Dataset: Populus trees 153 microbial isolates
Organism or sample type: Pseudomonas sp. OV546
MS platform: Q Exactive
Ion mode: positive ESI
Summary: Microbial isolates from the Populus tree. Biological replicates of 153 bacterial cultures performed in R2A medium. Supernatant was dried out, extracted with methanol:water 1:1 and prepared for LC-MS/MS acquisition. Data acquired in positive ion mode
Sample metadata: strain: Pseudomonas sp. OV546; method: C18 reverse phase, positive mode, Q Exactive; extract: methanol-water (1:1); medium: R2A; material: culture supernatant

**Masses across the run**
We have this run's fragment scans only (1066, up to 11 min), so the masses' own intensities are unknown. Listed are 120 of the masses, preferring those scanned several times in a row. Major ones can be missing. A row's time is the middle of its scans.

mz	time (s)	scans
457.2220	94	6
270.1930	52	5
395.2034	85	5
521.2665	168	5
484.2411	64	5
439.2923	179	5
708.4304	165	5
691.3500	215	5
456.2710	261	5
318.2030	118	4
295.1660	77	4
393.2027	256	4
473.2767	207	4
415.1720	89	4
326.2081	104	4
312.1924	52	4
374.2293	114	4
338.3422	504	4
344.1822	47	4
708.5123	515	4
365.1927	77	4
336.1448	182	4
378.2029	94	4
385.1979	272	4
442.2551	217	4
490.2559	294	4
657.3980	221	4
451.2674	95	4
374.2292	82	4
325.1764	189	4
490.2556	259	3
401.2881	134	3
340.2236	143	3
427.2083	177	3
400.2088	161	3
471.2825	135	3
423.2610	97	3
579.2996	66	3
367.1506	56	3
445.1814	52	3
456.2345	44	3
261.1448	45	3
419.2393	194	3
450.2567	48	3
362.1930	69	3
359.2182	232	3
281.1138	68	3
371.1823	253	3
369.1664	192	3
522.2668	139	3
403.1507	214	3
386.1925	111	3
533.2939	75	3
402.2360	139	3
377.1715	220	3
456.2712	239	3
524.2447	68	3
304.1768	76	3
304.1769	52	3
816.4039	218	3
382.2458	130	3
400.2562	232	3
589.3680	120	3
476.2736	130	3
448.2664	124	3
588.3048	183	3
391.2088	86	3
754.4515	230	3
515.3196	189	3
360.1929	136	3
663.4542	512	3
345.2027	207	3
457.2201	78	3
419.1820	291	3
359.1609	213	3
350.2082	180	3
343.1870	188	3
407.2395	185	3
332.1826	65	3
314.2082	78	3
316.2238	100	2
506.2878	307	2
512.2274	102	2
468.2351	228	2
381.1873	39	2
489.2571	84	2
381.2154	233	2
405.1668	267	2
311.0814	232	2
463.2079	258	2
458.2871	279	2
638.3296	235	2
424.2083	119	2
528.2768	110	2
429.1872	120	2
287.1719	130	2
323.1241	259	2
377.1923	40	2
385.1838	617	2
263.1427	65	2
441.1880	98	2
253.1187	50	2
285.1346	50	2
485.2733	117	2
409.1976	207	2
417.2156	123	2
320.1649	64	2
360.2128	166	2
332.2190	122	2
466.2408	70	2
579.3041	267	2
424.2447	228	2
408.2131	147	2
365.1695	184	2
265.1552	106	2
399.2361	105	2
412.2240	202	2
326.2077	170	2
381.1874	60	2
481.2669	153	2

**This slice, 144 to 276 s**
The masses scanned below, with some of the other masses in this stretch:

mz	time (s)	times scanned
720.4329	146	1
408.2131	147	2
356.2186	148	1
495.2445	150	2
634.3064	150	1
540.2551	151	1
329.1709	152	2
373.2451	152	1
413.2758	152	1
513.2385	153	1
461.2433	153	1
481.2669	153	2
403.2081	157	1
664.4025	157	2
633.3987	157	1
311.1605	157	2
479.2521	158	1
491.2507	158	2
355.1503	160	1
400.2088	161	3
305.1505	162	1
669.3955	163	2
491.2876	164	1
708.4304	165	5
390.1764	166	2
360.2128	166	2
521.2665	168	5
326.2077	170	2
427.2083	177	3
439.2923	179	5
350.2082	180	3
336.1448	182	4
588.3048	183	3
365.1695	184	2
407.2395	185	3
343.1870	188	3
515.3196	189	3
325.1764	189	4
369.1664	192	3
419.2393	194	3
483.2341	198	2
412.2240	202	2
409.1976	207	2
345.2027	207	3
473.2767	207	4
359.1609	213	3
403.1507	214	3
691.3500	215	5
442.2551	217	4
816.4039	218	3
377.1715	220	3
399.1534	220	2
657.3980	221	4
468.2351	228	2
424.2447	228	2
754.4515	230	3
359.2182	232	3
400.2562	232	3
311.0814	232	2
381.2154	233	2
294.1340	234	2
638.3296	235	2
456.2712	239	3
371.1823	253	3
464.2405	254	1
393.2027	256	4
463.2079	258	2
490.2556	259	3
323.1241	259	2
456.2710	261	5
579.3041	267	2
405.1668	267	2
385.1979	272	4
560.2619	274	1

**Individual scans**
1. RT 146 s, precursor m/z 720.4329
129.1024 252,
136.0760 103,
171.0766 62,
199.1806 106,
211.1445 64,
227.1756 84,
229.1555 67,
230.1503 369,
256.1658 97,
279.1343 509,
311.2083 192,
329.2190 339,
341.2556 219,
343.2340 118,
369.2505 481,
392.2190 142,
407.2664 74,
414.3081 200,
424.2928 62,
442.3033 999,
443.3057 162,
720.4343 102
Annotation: Likely formula C35H57N7O9 ([M+H]+, ion C35H58N7O9+).
Peak formulas, by exact mass: 171.0766 C7H11N2O3+; 199.1806 C11H23N2O+; 211.1445 C11H19N2O2+; 227.1756 C12H23N2O2+; 229.1555 C11H21N2O3+; 230.1503 C10H20N3O3+; 256.1658 C12H22N3O3+; 279.1343 C14H19N2O4+; 311.2083 C15H27N4O3+; 329.2190 C15H29N4O4+; 341.2556 C17H33N4O3+; 343.2340 C16H31N4O4+; 369.2505 C18H33N4O4+; 407.2664 C21H35N4O4+; 414.3081 C20H40N5O4+; 424.2928 C21H38N5O4+; 442.3033 C21H40N5O5+; 720.4343 precursor

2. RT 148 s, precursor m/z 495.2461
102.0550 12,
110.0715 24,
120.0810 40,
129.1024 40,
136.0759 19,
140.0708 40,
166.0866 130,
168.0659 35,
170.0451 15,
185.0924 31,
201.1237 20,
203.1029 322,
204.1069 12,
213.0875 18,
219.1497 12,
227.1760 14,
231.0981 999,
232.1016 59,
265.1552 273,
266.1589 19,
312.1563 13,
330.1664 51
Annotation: Likely formula C23H34N4O8 ([M+H]+, ion C23H35N4O8+).
Peak formulas, by exact mass: 140.0708 C7H10NO2+; 166.0866 C9H12NO2+; 203.1029 C8H15N2O4+; 231.0981 C9H15N2O5+; 265.1552 C14H21N2O3+; 330.1664 C14H24N3O6+ (C9H11NO2 lost)
Possible structures for C23H34N4O8 [M+H]+ (probability): CC(C)C(NC(=O)C(CCC(=O)O)NC(=O)C(N)C(C)O)C(=O)NC(Cc1ccccc1)C(=O)O (in silico) 0.17; other 0.83

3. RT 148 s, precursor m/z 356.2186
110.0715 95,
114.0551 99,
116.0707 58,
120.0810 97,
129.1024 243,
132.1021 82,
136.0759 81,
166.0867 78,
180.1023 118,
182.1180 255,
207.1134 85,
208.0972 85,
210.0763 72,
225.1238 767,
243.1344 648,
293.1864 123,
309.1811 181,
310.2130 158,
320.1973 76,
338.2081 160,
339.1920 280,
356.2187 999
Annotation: The ion is C17H30N3O5+. Class: Carboxylic acids and derivatives.
Peak formulas, by exact mass: 110.0715 C5H8N3+; 114.0551 C5H8NO2+; 116.0707 C5H10NO2+; 132.1021 C6H14NO2+; 166.0867 C9H12NO2+ (C8H18N2O3 lost); 180.1023 C10H14NO2+ (C7H16N2O3 lost); 182.1180 C10H16NO2+ (C7H14N2O3 lost); 207.1134 C11H15N2O2+ (C6H15NO3 lost); 208.0972 C11H14NO3+ (C6H16N2O2 lost); 210.0763 C10H12NO4+ (C7H18N2O lost); 225.1238 C11H17N2O3+ (C6H13NO2 lost); 243.1344 C11H19N2O4+ (C6H11NO lost); 293.1864 C16H25N2O3+ (CH5NO2 lost); 309.1811 C16H25N2O4+ (CH5NO lost); 310.2130 C16H28N3O3+ (CH2O2 lost); 320.1973 C17H26N3O3+ (2 H2O lost); 338.2081 C17H28N3O4+ (H2O lost); 339.1920 C17H27N2O5+ (NH3 lost); 356.2187 precursor

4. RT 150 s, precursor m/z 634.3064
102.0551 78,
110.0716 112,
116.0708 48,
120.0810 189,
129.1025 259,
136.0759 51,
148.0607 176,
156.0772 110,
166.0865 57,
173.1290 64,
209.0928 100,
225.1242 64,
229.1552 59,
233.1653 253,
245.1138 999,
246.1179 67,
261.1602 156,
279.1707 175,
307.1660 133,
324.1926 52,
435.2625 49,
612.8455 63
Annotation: Likely formula C30H43N5O10 ([M+H]+, ion C30H44N5O10+).
Peak formulas, by exact mass: 102.0551 C4H8NO2+; 110.0716 C5H8N3+; 116.0708 C5H10NO2+; 148.0607 C5H10NO4+; 156.0772 C6H10N3O2+; 166.0865 C9H12NO2+; 173.1290 C8H17N2O2+; 209.0928 C10H13N2O3+; 225.1242 C11H17N2O3+; 229.1552 C11H21N2O3+; 233.1653 C14H21N2O+; 245.1138 C10H17N2O5+; 261.1602 C15H21N2O2+; 279.1707 C15H23N2O3+; 307.1660 C16H23N2O4+; 324.1926 C16H26N3O4+

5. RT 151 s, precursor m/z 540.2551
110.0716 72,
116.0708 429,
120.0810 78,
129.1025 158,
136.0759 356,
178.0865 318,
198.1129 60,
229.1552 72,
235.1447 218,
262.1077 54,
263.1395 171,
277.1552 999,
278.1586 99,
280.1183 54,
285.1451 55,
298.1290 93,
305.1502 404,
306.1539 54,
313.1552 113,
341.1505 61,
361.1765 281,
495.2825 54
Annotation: Likely formula C25H37N3O10 ([M+H]+, ion C25H38N3O10+).
Peak formulas, by exact mass: 110.0716 C5H8N3+; 116.0708 C5H10NO2+; 178.0865 C10H12NO2+; 198.1129 C10H16NO3+; 229.1552 C11H21N2O3+; 235.1447 C13H19N2O2+; 262.1077 C14H16NO4+; 263.1395 C14H19N2O3+; 277.1552 C15H21N2O3+; 280.1183 C14H18NO5+; 285.1451 C13H21N2O5+; 298.1290 C14H20NO6+; 305.1502 C16H21N2O4+; 313.1552 C18H21N2O3+; 361.1765 C19H25N2O5+ (C6H13NO5 lost)

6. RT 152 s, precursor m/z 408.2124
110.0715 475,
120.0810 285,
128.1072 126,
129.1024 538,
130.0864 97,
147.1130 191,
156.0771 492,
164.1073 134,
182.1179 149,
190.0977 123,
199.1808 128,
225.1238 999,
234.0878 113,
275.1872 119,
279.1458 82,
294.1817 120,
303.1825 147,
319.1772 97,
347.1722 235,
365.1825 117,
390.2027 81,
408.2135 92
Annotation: Likely formula C20H29N3O6 ([M+H]+, ion C20H30N3O6+).
Peak formulas, by exact mass: 110.0715 C5H8N3+; 128.1072 C7H14NO+; 130.0864 C6H12NO2+; 147.1130 C6H15N2O2+; 156.0771 C6H10N3O2+; 164.1073 C10H14NO+; 182.1179 C10H16NO2+; 190.0977 C10H12N3O+; 199.1808 C11H23N2O+; 225.1238 C11H17N2O3+ (C9H13NO3 lost); 234.0878 C11H12N3O3+ (C9H18O3 lost); 275.1872 C17H25NO2+•; 294.1817 C15H24N3O3+ (C5H6O3 lost); 303.1825 C18H25NO3+•; 347.1722 C19H25NO5+•; 365.1825 C19H27NO6+•; 390.2027 C20H28N3O5+ (H2O lost); 408.2135 precursor

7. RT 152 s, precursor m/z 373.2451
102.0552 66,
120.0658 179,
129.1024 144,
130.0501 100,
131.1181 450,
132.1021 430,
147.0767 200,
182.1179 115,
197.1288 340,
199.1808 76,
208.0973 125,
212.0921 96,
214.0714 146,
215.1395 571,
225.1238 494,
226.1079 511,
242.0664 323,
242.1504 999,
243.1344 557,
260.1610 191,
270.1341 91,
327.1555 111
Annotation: Likely formula C17H32N4O5 ([M+H]+, ion C17H33N4O5+).
Peak formulas, by exact mass: 102.0552 C4H8NO2+; 130.0501 C5H8NO3+; 131.1181 C6H15N2O+; 132.1021 C6H14NO2+; 147.0767 C5H11N2O3+; 182.1179 C10H16NO2+ (C7H17N3O3 lost); 197.1288 C10H17N2O2+ (C7H16N2O3 lost); 199.1808 C11H23N2O+ (C6H10N2O4 lost); 212.0921 C10H14NO4+ (C7H19N3O lost); 214.0714 C9H12NO5+ (C8H21N3 lost); 215.1395 C10H19N2O3+ (C7H14N2O2 lost); 225.1238 C11H17N2O3+ (C6H16N2O2 lost); 226.1079 C11H16NO4+ (C6H17N3O lost); 242.1504 C11H20N3O3+ (C6H13NO2 lost); 243.1344 C11H19N2O4+ (C6H14N2O lost); 260.1610 C11H22N3O4+ (C6H11NO lost); 270.1341 C13H20NO5+ (C4H13N3 lost)

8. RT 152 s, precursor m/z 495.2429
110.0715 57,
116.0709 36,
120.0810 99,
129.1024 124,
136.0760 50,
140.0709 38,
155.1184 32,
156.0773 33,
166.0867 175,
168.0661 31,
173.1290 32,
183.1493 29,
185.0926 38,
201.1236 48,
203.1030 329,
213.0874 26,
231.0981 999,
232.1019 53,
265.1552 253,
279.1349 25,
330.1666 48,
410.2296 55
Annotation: Likely formula C23H34N4O8 ([M+H]+, ion C23H35N4O8+).
Peak formulas, by exact mass: 110.0715 C5H8N3+; 166.0867 C9H12NO2+; 201.1236 C9H17N2O3+; 203.1030 C8H15N2O4+; 231.0981 C9H15N2O5+; 265.1552 C14H21N2O3+; 330.1666 C14H24N3O6+ (C9H11NO2 lost); 410.2296 C20H32N3O6+ (C3H3NO2 lost)
Possible structures for C23H34N4O8 [M+H]+ (probability): CC(C)C(NC(=O)C(CCC(=O)O)NC(=O)C(N)C(C)O)C(=O)NC(Cc1ccccc1)C(=O)O (in silico) 0.17; other 0.83

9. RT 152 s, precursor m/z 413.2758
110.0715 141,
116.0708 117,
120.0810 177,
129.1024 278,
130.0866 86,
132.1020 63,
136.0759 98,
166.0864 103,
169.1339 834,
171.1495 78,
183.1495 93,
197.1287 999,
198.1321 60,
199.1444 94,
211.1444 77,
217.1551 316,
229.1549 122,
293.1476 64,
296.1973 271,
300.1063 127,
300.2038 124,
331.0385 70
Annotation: Likely formula C20H36N4O5 ([M+H]+, ion C20H37N4O5+).
Peak formulas, by exact mass: 110.0715 C5H8N3+; 116.0708 C5H10NO2+; 130.0866 C6H12NO2+; 132.1020 C6H14NO2+; 166.0864 C9H12NO2+; 169.1339 C9H17N2O+; 171.1495 C9H19N2O+; 183.1495 C10H19N2O+; 197.1287 C10H17N2O2+; 199.1444 C10H19N2O2+; 211.1444 C11H19N2O2+; 217.1551 C10H21N2O3+ (C10H16N2O2 lost); 229.1549 C11H21N2O3+ (C9H16N2O2 lost); 296.1973 C15H26N3O3+ (C5H11NO2 lost)

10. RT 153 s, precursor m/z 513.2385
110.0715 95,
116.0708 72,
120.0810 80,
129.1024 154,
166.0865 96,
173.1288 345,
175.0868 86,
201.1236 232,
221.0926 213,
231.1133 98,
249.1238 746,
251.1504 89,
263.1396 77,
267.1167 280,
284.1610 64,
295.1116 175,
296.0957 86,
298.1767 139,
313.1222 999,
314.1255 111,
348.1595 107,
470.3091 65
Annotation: Likely formula C23H36N4O7S ([M+H]+, ion C23H37N4O7S+).
Peak formulas, by exact mass: 110.0715 C5H8N3+; 116.0708 C5H10NO2+; 166.0865 C9H12NO2+; 173.1288 C8H17N2O2+; 175.0868 C10H11N2O+; 201.1236 C9H17N2O3+; 221.0926 C11H13N2O3+; 231.1133 C13H15N2O2+; 249.1238 C13H17N2O3+; 251.1504 C12H19N4O2+; 263.1396 C14H19N2O3+; 284.1610 C13H22N3O4+; 295.1116 C14H19N2O3S+; 296.0957 C14H18NO4S+; 298.1767 C14H24N3O4+; 313.1222 C14H21N2O4S+

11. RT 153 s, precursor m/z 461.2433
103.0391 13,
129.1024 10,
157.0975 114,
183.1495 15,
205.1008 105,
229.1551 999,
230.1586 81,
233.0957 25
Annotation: The ion is C20H37N4O6S+. Class: Carboxylic acids and derivatives.
Peak formulas, by exact mass: 157.0975 C7H13N2O2+; 229.1551 C11H21N2O3+

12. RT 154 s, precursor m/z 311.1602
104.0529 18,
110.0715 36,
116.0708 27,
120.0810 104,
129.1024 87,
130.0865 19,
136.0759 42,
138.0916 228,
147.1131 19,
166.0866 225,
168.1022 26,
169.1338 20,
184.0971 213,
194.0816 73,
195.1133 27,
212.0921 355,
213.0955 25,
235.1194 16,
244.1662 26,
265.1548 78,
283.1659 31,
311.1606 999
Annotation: The ion is C15H23N2O5+.
Peak formulas, by exact mass: 116.0708 C5H10NO2+ (C10H13NO3 lost); 130.0865 C6H12NO2+ (C9H11NO3 lost); 138.0916 C8H12NO+ (C7H11NO4 lost); 147.1131 C6H15N2O2+ (C9H8O3 lost); 166.0866 C9H12NO2+ (C6H11NO3 lost); 168.1022 C9H14NO2+ (C6H9NO3 lost); 169.1338 C9H17N2O+ (C6H6O4 lost); 184.0971 C9H14NO3+ (C6H9NO2 lost); 194.0816 C10H12NO3+ (C5H11NO2 lost); 195.1133 C10H15N2O2+ (C5H8O3 lost); 212.0921 C10H14NO4+ (C5H9NO lost); 265.1548 C14H21N2O3+ (CH2O2 lost); 283.1659 C14H23N2O4+ (CO lost); 311.1606 precursor

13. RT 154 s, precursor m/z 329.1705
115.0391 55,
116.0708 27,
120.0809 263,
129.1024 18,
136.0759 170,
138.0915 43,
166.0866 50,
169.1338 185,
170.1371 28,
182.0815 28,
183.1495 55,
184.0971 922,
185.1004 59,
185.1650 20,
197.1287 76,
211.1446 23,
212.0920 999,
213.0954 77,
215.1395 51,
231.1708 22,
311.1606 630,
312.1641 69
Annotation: Likely formula C15H24N2O6 ([M+H]+, ion C15H25N2O6+).
Peak formulas, by exact mass: 115.0391 C5H7O3+; 138.0915 C8H12NO+ (C7H13NO5 lost); 166.0866 C9H12NO2+ (C6H13NO4 lost); 169.1338 C9H17N2O+ (C6H8O5 lost); 183.1495 C10H19N2O+ (C5H6O5 lost); 184.0971 C9H14NO3+ (C6H11NO3 lost); 197.1287 C10H17N2O2+ (C5H8O4 lost); 212.0920 C10H14NO4+ (C5H11NO2 lost); 215.1395 C10H19N2O3+ (C5H6O3 lost); 311.1606 C15H23N2O5+ (H2O lost)
Possible structures for C15H24N2O6 [M+H]+ (probability): CC(C)C(NC(=O)C1CCCN1C(=O)CCCC(=O)O)C(=O)O (in silico) 0.21; other 0.79

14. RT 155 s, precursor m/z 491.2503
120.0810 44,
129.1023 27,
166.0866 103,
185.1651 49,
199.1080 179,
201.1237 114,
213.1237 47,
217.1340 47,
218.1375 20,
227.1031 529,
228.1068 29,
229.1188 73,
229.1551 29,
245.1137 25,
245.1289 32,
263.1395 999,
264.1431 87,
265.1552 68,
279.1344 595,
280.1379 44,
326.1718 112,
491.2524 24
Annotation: Likely formula C24H34N4O7 ([M+H]+, ion C24H35N4O7+).
Peak formulas, by exact mass: 166.0866 C9H12NO2+; 185.1651 C10H21N2O+; 199.1080 C9H15N2O3+; 201.1237 C9H17N2O3+; 213.1237 C10H17N2O3+; 217.1340 C13H17N2O+; 227.1031 C10H15N2O4+; 229.1188 C10H17N2O4+; 263.1395 C14H19N2O3+; 265.1552 C14H21N2O3+; 279.1344 C14H19N2O4+; 326.1718 C15H24N3O5+ (C9H11NO2 lost); 491.2524 precursor

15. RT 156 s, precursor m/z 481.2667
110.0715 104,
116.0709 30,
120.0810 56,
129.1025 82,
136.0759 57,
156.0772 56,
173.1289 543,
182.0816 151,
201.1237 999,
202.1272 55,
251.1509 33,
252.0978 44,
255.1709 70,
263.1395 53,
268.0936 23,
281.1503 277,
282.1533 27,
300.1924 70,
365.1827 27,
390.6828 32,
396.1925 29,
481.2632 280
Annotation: Likely formula C23H36N4O7 ([M+H]+, ion C23H37N4O7+).
Peak formulas, by exact mass: 110.0715 C5H8N3+; 156.0772 C6H10N3O2+; 173.1289 C8H17N2O2+; 182.0816 C9H12NO3+; 201.1237 C9H17N2O3+; 252.0978 C11H14N3O4+; 255.1709 C13H23N2O3+; 263.1395 C14H19N2O3+; 281.1503 C14H21N2O4+; 300.1924 C14H26N3O4+ (C9H11NO3 lost); 481.2632 precursor
Possible structures for C23H36N4O7 [M+H]+ (probability): CCC(C)C(NC(=O)C(N)CO)C(=O)NC(C(=O)NC(Cc1ccc(O)cc1)C(=O)O)C(C)C (in silico) 0.06; CC(C)CC(NC(=O)C(N)CO)C(=O)NC(C(=O)NC(Cc1ccc(O)cc1)C(=O)O)C(C)C (in silico) 0.04; other 0.90

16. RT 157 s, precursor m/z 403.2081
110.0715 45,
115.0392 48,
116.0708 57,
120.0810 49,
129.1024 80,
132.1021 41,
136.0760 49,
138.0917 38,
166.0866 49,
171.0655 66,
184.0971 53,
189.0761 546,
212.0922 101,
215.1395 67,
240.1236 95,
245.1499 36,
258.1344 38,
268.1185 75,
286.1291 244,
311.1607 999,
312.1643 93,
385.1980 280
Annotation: Likely formula C18H30N2O8 ([M+H]+, ion C18H31N2O8+).
Peak formulas, by exact mass: 115.0392 C5H7O3+; 116.0708 C5H10NO2+; 132.1021 C6H14NO2+; 166.0866 C9H12NO2+; 171.0655 C8H11O4+; 184.0971 C9H14NO3+; 189.0761 C8H13O5+; 212.0922 C10H14NO4+ (C8H17NO4 lost); 215.1395 C10H19N2O3+ (C8H12O5 lost); 240.1236 C12H18NO4+ (C6H13NO4 lost); 268.1185 C13H18NO5+ (C5H13NO3 lost); 286.1291 C13H20NO6+ (C5H11NO2 lost); 311.1607 C15H23N2O5+ (C3H8O3 lost); 385.1980 C18H29N2O7+ (H2O lost)

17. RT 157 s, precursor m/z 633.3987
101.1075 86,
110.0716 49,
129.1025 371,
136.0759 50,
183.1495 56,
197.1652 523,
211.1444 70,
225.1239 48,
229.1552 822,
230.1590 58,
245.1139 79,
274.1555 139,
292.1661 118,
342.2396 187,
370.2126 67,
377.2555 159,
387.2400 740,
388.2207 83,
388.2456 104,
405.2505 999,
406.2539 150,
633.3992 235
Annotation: Likely formula C32H52N6O7 ([M+H]+, ion C32H53N6O7+).
Peak formulas, by exact mass: 101.1075 C5H13N2+; 110.0716 C5H8N3+; 183.1495 C10H19N2O+; 197.1652 C11H21N2O+; 211.1444 C11H19N2O2+; 225.1239 C11H17N2O3+; 229.1552 C11H21N2O3+; 274.1555 C15H20N3O2+; 292.1661 C15H22N3O3+; 342.2396 C17H32N3O4+; 370.2126 C21H28N3O3+; 377.2555 C20H33N4O3+; 387.2400 C21H31N4O3+; 405.2505 C21H33N4O4+; 633.3992 precursor

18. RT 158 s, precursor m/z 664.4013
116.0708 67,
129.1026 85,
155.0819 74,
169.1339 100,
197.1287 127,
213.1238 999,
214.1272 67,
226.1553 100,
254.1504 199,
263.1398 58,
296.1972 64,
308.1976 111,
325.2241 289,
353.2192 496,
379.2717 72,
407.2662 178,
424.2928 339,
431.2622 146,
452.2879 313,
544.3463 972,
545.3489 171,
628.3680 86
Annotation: Likely formula C32H53N7O8 ([M+H]+, ion C32H54N7O8+).
Peak formulas, by exact mass: 116.0708 C5H10NO2+; 155.0819 C7H11N2O2+; 169.1339 C9H17N2O+; 197.1287 C10H17N2O2+; 213.1238 C10H17N2O3+; 226.1553 C11H20N3O2+; 254.1504 C12H20N3O3+; 263.1398 C14H19N2O3+; 296.1972 C15H26N3O3+; 308.1976 C16H26N3O3+; 325.2241 C16H29N4O3+; 353.2192 C17H29N4O4+; 379.2717 C20H35N4O3+; 407.2662 C21H35N4O4+; 424.2928 C21H38N5O4+; 431.2622 C18H35N6O6+; 452.2879 C22H38N5O5+; 544.3463 C24H46N7O7+ (C8H8O lost)

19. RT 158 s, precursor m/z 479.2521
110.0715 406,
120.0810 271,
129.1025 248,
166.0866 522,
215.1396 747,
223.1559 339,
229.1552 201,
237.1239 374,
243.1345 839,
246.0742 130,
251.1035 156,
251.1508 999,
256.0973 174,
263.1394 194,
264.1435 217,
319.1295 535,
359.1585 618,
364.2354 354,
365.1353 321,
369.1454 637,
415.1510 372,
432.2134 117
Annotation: Likely formula C23H34N4O7 ([M+H]+, ion C23H35N4O7+).
Peak formulas, by exact mass: 110.0715 C5H8N3+; 166.0866 C9H12NO2+; 215.1396 C10H19N2O3+; 223.1559 C11H19N4O+; 229.1552 C11H21N2O3+; 237.1239 C12H17N2O3+; 243.1345 C11H19N2O4+; 251.1035 C12H15N2O4+; 251.1508 C12H19N4O2+; 256.0973 C15H14NO3+; 263.1394 C14H19N2O3+; 319.1295 C16H19N2O5+ (C7H16N2O2 lost); 364.2354 C20H32N2O4+•; 365.1353 C17H21N2O7+ (C6H14N2 lost); 369.1454 C20H21N2O5+; 432.2134 C22H30N3O6+ (CH5NO lost)

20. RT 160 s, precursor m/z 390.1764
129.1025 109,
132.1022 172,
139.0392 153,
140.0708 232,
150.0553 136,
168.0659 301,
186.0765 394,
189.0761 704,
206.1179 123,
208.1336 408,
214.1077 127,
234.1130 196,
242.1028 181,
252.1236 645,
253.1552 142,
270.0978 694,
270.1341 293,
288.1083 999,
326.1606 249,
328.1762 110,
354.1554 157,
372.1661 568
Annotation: The ion is C17H28NO9+.
Peak formulas, by exact mass: 132.1022 C6H14NO2+; 139.0392 C7H7O3+; 140.0708 C7H10NO2+; 150.0553 C8H8NO2+; 168.0659 C8H10NO3+; 186.0765 C8H12NO4+; 189.0761 C8H13O5+; 206.1179 C12H16NO2+ (C5H12O7 lost); 208.1336 C12H18NO2+ (C5H10O7 lost); 214.1077 C10H16NO4+ (C7H12O5 lost); 242.1028 C11H16NO5+ (C6H12O4 lost); 252.1236 C13H18NO4+ (C4H10O5 lost); 270.0978 C12H16NO6+ (C5H12O3 lost); 270.1341 C13H20NO5+ (C4H8O4 lost); 288.1083 C12H18NO7+ (C5H10O2 lost); 326.1606 C16H24NO6+ (CH2O2 + H2O lost); 328.1762 C16H26NO6+ (CH2O3 lost); 354.1554 C17H24NO7+ (2 H2O lost); 372.1661 C17H26NO8+ (H2O lost)

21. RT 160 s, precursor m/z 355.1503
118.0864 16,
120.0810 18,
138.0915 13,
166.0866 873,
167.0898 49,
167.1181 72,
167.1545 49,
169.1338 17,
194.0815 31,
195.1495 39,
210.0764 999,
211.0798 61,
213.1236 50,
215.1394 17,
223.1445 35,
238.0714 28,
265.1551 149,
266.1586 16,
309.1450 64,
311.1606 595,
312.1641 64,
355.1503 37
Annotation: Likely formula C16H22N2O7 ([M+H]+, ion C16H23N2O7+).
Peak formulas, by exact mass: 166.0866 C9H12NO2+ (C7H11NO5 lost); 167.1181 C9H15N2O+ (C7H8O6 lost); 167.1545 C10H19N2+ (C6H4O7 lost); 210.0764 C10H12NO4+ (C6H11NO3 lost); 213.1236 C10H17N2O3+ (C6H6O4 lost); 265.1551 C14H21N2O3+ (C2H2O4 lost); 309.1450 C15H21N2O5+ (CH2O2 lost); 311.1606 C15H23N2O5+ (CO2 lost); 355.1503 precursor

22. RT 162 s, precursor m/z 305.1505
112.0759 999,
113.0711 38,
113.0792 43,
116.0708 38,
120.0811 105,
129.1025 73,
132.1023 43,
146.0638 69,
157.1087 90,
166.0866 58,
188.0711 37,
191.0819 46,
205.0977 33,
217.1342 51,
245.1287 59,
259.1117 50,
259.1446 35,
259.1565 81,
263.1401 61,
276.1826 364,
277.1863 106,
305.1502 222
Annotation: Likely formula C16H20N2O4 ([M+H]+, ion C16H21N2O4+).
Peak formulas, by exact mass: 112.0759 C6H10NO+ (C10H11NO3 lost); 132.1023 C6H14NO2+ (C10H7NO2 lost); 166.0866 C9H12NO2+ (C7H9NO2 lost); 191.0819 C10H11N2O2+ (C6H10O2 lost); 217.1342 C13H17N2O+ (C3H4O3 lost); 245.1287 C14H17N2O2+ (C2H4O2 lost); 263.1401 C14H19N2O3+ (C2H2O lost); 305.1502 precursor
Possible structures for C16H20N2O4 [M+H]+ (probability): CC(=O)N1CCCC1C(=O)NC(Cc1ccccc1)C(=O)O 0.47; other 0.53

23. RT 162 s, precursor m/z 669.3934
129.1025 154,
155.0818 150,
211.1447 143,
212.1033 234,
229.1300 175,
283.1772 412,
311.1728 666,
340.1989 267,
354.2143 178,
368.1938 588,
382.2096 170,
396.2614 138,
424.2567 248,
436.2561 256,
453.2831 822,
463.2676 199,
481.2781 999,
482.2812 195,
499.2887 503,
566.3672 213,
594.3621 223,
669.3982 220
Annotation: Likely formula C30H52N8O9 ([M+H]+, ion C30H53N8O9+).
Peak formulas, by exact mass: 155.0818 C7H11N2O2+; 211.1447 C11H19N2O2+; 212.1033 C9H14N3O3+; 229.1300 C9H17N4O3+; 283.1772 C13H23N4O3+; 340.1989 C15H26N5O4+; 354.2143 C16H28N5O4+; 368.1938 C16H26N5O5+; 382.2096 C17H28N5O5+; 396.2614 C19H34N5O4+; 424.2567 C20H34N5O5+; 453.2831 C21H37N6O5+; 566.3672 C27H48N7O6+ (C3H5NO3 lost); 594.3621 C28H48N7O7+ (C2H5NO2 lost); 669.3982 precursor

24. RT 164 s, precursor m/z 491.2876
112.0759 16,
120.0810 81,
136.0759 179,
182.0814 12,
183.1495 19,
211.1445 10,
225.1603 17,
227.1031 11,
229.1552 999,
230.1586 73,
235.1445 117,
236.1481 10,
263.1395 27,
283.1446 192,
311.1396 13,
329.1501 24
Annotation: Likely formula C25H38N4O6 ([M+H]+, ion C25H39N4O6+).
Peak formulas, by exact mass: 229.1552 C11H21N2O3+; 235.1445 C13H19N2O2+; 283.1446 C17H19N2O2+
Possible structures for C25H38N4O6 [M+H]+ (probability): tyrosyl-l-valyl-l-prolyl-l-leucine, CC(C)CC(NC(=O)C1CCCN1C(=O)C(NC(=O)C(N)Cc1ccc(O)cc1)C(C)C)C(=O)O 0.46; CCC(C)C(NC(=O)C1CCCN1C(=O)C(NC(=O)C(N)Cc1ccc(O)cc1)C(C)C)C(=O)O (in silico) 0.09; other 0.45

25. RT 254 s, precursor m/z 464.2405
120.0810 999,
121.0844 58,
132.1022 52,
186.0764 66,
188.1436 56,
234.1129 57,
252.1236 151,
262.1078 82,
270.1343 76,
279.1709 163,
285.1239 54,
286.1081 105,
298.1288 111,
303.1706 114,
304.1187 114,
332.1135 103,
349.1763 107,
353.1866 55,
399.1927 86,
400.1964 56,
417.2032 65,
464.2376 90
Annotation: Likely formula C23H33N3O7 ([M+H]+, ion C23H34N3O7+).
Peak formulas, by exact mass: 132.1022 C6H14NO2+; 186.0764 C8H12NO4+; 188.1436 C13H18N+; 234.1129 C13H16NO3+; 252.1236 C13H18NO4+; 262.1078 C14H16NO4+; 270.1343 C13H20NO5+ (C10H14N2O2 lost); 279.1709 C15H23N2O3+ (C8H11NO4 lost); 285.1239 C16H17N2O3+ (C7H17NO4 lost); 286.1081 C16H16NO4+ (C7H18N2O3 lost); 298.1288 C14H20NO6+ (C9H14N2O lost); 303.1706 C17H23N2O3+ (C6H11NO4 lost); 304.1187 C16H18NO5+ (C7H16N2O2 lost); 332.1135 C17H18NO6+ (C6H16N2O lost); 349.1763 C18H25N2O5+ (C5H9NO2 lost); 353.1866 C21H25N2O3+; 399.1927 C22H27N2O5+; 417.2032 C22H29N2O6+ (CH5NO lost); 464.2376 precursor

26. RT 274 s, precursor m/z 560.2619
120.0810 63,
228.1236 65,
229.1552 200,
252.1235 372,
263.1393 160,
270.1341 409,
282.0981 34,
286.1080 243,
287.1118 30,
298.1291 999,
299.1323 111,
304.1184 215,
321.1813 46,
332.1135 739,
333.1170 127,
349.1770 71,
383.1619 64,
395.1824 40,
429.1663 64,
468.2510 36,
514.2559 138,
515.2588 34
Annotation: Likely formula C28H37N3O9 ([M+H]+, ion C28H38N3O9+).
Peak formulas, by exact mass: 228.1236 C11H18NO4+; 229.1552 C11H21N2O3+; 252.1235 C13H18NO4+; 263.1393 C14H19N2O3+; 270.1341 C13H20NO5+; 286.1080 C16H16NO4+; 298.1291 C14H20NO6+; 304.1184 C16H18NO5+; 321.1813 C17H25N2O4+; 332.1135 C17H18NO6+; 349.1770 C18H25N2O5+; 383.1619 C21H23N2O5+ (C7H15NO4 lost); 429.1663 C22H25N2O7+ (C6H13NO2 lost); 514.2559 C27H36N3O7+ (CH2O2 lost)

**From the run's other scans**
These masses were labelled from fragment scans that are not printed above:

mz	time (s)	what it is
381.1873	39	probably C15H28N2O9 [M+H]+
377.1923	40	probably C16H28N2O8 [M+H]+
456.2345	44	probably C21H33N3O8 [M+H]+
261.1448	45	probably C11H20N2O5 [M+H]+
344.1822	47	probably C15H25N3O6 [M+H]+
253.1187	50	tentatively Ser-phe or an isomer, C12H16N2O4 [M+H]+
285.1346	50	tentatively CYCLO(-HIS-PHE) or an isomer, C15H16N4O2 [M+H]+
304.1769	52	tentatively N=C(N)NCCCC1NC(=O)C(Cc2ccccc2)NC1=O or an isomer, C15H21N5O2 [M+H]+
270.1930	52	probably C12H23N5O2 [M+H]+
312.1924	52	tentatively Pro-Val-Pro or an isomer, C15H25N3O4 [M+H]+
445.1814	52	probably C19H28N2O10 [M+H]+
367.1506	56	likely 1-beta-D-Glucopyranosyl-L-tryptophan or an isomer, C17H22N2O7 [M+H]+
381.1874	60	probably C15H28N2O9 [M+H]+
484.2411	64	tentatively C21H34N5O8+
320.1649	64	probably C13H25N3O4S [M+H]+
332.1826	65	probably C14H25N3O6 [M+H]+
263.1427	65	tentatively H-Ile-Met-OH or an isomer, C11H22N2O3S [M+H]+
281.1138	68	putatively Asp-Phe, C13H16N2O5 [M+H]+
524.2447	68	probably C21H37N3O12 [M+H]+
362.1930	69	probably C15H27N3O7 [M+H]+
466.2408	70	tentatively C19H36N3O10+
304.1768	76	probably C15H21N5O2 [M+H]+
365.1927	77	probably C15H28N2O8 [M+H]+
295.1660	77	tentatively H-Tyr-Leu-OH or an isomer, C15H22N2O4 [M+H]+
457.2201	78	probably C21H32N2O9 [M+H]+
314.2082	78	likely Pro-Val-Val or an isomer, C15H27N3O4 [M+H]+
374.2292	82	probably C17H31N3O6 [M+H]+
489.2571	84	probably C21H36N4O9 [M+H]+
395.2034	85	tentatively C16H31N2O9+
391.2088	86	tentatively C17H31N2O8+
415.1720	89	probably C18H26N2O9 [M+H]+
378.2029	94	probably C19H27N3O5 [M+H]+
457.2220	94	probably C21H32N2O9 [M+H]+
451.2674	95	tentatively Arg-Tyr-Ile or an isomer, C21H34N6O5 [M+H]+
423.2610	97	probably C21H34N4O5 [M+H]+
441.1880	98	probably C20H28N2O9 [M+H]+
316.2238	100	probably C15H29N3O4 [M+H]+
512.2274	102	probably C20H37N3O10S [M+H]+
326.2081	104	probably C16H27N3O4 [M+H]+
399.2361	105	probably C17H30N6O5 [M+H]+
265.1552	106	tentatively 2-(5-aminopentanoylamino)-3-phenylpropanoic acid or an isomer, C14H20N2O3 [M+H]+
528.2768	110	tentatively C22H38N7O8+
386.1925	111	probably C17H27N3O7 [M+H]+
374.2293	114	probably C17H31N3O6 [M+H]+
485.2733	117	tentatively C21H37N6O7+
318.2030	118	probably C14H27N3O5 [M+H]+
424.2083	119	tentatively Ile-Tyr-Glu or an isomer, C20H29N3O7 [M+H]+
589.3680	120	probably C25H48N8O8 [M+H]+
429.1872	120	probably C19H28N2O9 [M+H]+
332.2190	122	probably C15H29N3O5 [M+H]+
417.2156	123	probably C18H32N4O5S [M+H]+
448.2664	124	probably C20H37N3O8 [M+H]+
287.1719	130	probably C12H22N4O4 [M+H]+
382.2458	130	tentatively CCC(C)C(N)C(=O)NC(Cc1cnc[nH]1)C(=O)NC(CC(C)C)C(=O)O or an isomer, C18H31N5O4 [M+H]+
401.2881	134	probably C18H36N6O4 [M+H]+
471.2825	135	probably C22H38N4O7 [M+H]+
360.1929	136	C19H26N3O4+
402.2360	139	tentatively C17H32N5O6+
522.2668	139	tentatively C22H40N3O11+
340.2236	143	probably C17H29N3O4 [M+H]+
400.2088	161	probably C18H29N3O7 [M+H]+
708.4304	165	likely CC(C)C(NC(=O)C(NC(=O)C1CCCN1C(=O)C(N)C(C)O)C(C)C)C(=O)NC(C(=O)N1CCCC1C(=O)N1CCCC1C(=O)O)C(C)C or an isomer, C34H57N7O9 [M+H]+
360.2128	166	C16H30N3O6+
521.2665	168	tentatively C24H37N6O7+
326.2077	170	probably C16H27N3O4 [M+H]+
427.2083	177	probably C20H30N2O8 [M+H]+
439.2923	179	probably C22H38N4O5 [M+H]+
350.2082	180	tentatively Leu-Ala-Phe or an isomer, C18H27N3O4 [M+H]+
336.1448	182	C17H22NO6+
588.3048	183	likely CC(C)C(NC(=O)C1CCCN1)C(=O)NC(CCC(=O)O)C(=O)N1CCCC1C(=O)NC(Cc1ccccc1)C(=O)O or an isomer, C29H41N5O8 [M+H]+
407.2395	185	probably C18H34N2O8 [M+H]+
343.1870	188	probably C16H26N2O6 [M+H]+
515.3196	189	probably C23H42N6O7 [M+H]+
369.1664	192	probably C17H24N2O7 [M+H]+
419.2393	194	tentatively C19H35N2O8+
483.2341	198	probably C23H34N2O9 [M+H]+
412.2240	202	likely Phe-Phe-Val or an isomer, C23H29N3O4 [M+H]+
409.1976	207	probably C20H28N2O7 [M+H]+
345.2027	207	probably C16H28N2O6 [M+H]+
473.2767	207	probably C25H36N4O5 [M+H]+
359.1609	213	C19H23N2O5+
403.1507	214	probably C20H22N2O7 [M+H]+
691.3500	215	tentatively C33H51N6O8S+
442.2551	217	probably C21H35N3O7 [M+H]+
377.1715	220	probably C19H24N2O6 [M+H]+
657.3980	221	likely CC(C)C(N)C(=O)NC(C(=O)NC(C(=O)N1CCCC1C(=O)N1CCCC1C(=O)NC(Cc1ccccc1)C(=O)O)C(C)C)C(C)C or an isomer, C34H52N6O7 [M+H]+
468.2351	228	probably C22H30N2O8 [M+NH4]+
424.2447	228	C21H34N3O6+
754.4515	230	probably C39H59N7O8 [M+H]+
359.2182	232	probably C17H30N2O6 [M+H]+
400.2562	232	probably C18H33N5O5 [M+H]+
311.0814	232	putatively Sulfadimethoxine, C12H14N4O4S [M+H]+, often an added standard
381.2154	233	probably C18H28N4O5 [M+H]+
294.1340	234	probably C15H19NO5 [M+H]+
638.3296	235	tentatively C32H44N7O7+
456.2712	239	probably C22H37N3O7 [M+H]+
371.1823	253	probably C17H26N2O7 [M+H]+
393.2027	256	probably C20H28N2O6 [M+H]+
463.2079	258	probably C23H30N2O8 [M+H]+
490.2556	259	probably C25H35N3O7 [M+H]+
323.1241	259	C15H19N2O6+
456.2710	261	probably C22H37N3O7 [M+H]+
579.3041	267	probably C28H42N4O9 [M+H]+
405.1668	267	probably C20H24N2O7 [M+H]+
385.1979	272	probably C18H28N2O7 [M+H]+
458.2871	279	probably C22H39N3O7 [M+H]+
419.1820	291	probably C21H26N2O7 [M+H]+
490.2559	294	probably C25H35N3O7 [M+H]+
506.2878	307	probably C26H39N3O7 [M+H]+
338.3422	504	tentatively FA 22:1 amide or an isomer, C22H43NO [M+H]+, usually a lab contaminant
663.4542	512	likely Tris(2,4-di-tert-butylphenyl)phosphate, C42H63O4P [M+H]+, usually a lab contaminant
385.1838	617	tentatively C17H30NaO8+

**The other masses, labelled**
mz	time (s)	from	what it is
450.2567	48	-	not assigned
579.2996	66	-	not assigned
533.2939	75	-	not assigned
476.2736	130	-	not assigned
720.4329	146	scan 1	probably C35H57N7O9 [M+H]+
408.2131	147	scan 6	probably C20H29N3O6 [M+H]+
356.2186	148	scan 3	C17H30N3O5+
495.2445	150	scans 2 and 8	probably C23H34N4O8 [M+H]+
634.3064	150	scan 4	probably C30H43N5O10 [M+H]+
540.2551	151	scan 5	probably C25H37N3O10 [M+H]+
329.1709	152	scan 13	probably C15H24N2O6 [M+H]+
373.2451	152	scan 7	probably C17H32N4O5 [M+H]+
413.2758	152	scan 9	probably C20H36N4O5 [M+H]+
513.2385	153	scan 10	probably C23H36N4O7S [M+H]+
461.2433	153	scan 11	C20H37N4O6S+
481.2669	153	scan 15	probably C23H36N4O7 [M+H]+
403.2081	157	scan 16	probably C18H30N2O8 [M+H]+
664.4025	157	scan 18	probably C32H53N7O8 [M+H]+
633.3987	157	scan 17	probably C32H52N6O7 [M+H]+
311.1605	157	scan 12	C15H23N2O5+
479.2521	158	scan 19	probably C23H34N4O7 [M+H]+
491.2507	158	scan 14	probably C24H34N4O7 [M+H]+
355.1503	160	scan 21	probably C16H22N2O7 [M+H]+
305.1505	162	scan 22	probably C16H20N2O4 [M+H]+
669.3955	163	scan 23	probably C30H52N8O9 [M+H]+
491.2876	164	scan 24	probably C25H38N4O6 [M+H]+
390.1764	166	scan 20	C17H28NO9+
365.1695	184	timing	probably [M+Na]+ of the molecule that gives 343.1870 (C16H26N2O6)
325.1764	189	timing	probably [M+H-H2O]+ of the molecule that gives 343.1870 (C16H26N2O6)
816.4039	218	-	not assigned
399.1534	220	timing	probably [M+Na]+ of the molecule that gives 377.1715 (C19H24N2O6)
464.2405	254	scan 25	probably C23H33N3O7 [M+H]+
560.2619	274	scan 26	probably C28H37N3O9 [M+H]+
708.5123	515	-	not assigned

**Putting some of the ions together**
- At 188 s, 3 masses probably come from one molecule, C16H26N2O6: 343.1870 [M+H]+, 365.1695 [M+Na]+ and 325.1764 [M+H-H2O]+.
- At 220 s, 2 masses probably come from one molecule, C19H24N2O6: 377.1715 [M+H]+ and 399.1534 [M+Na]+.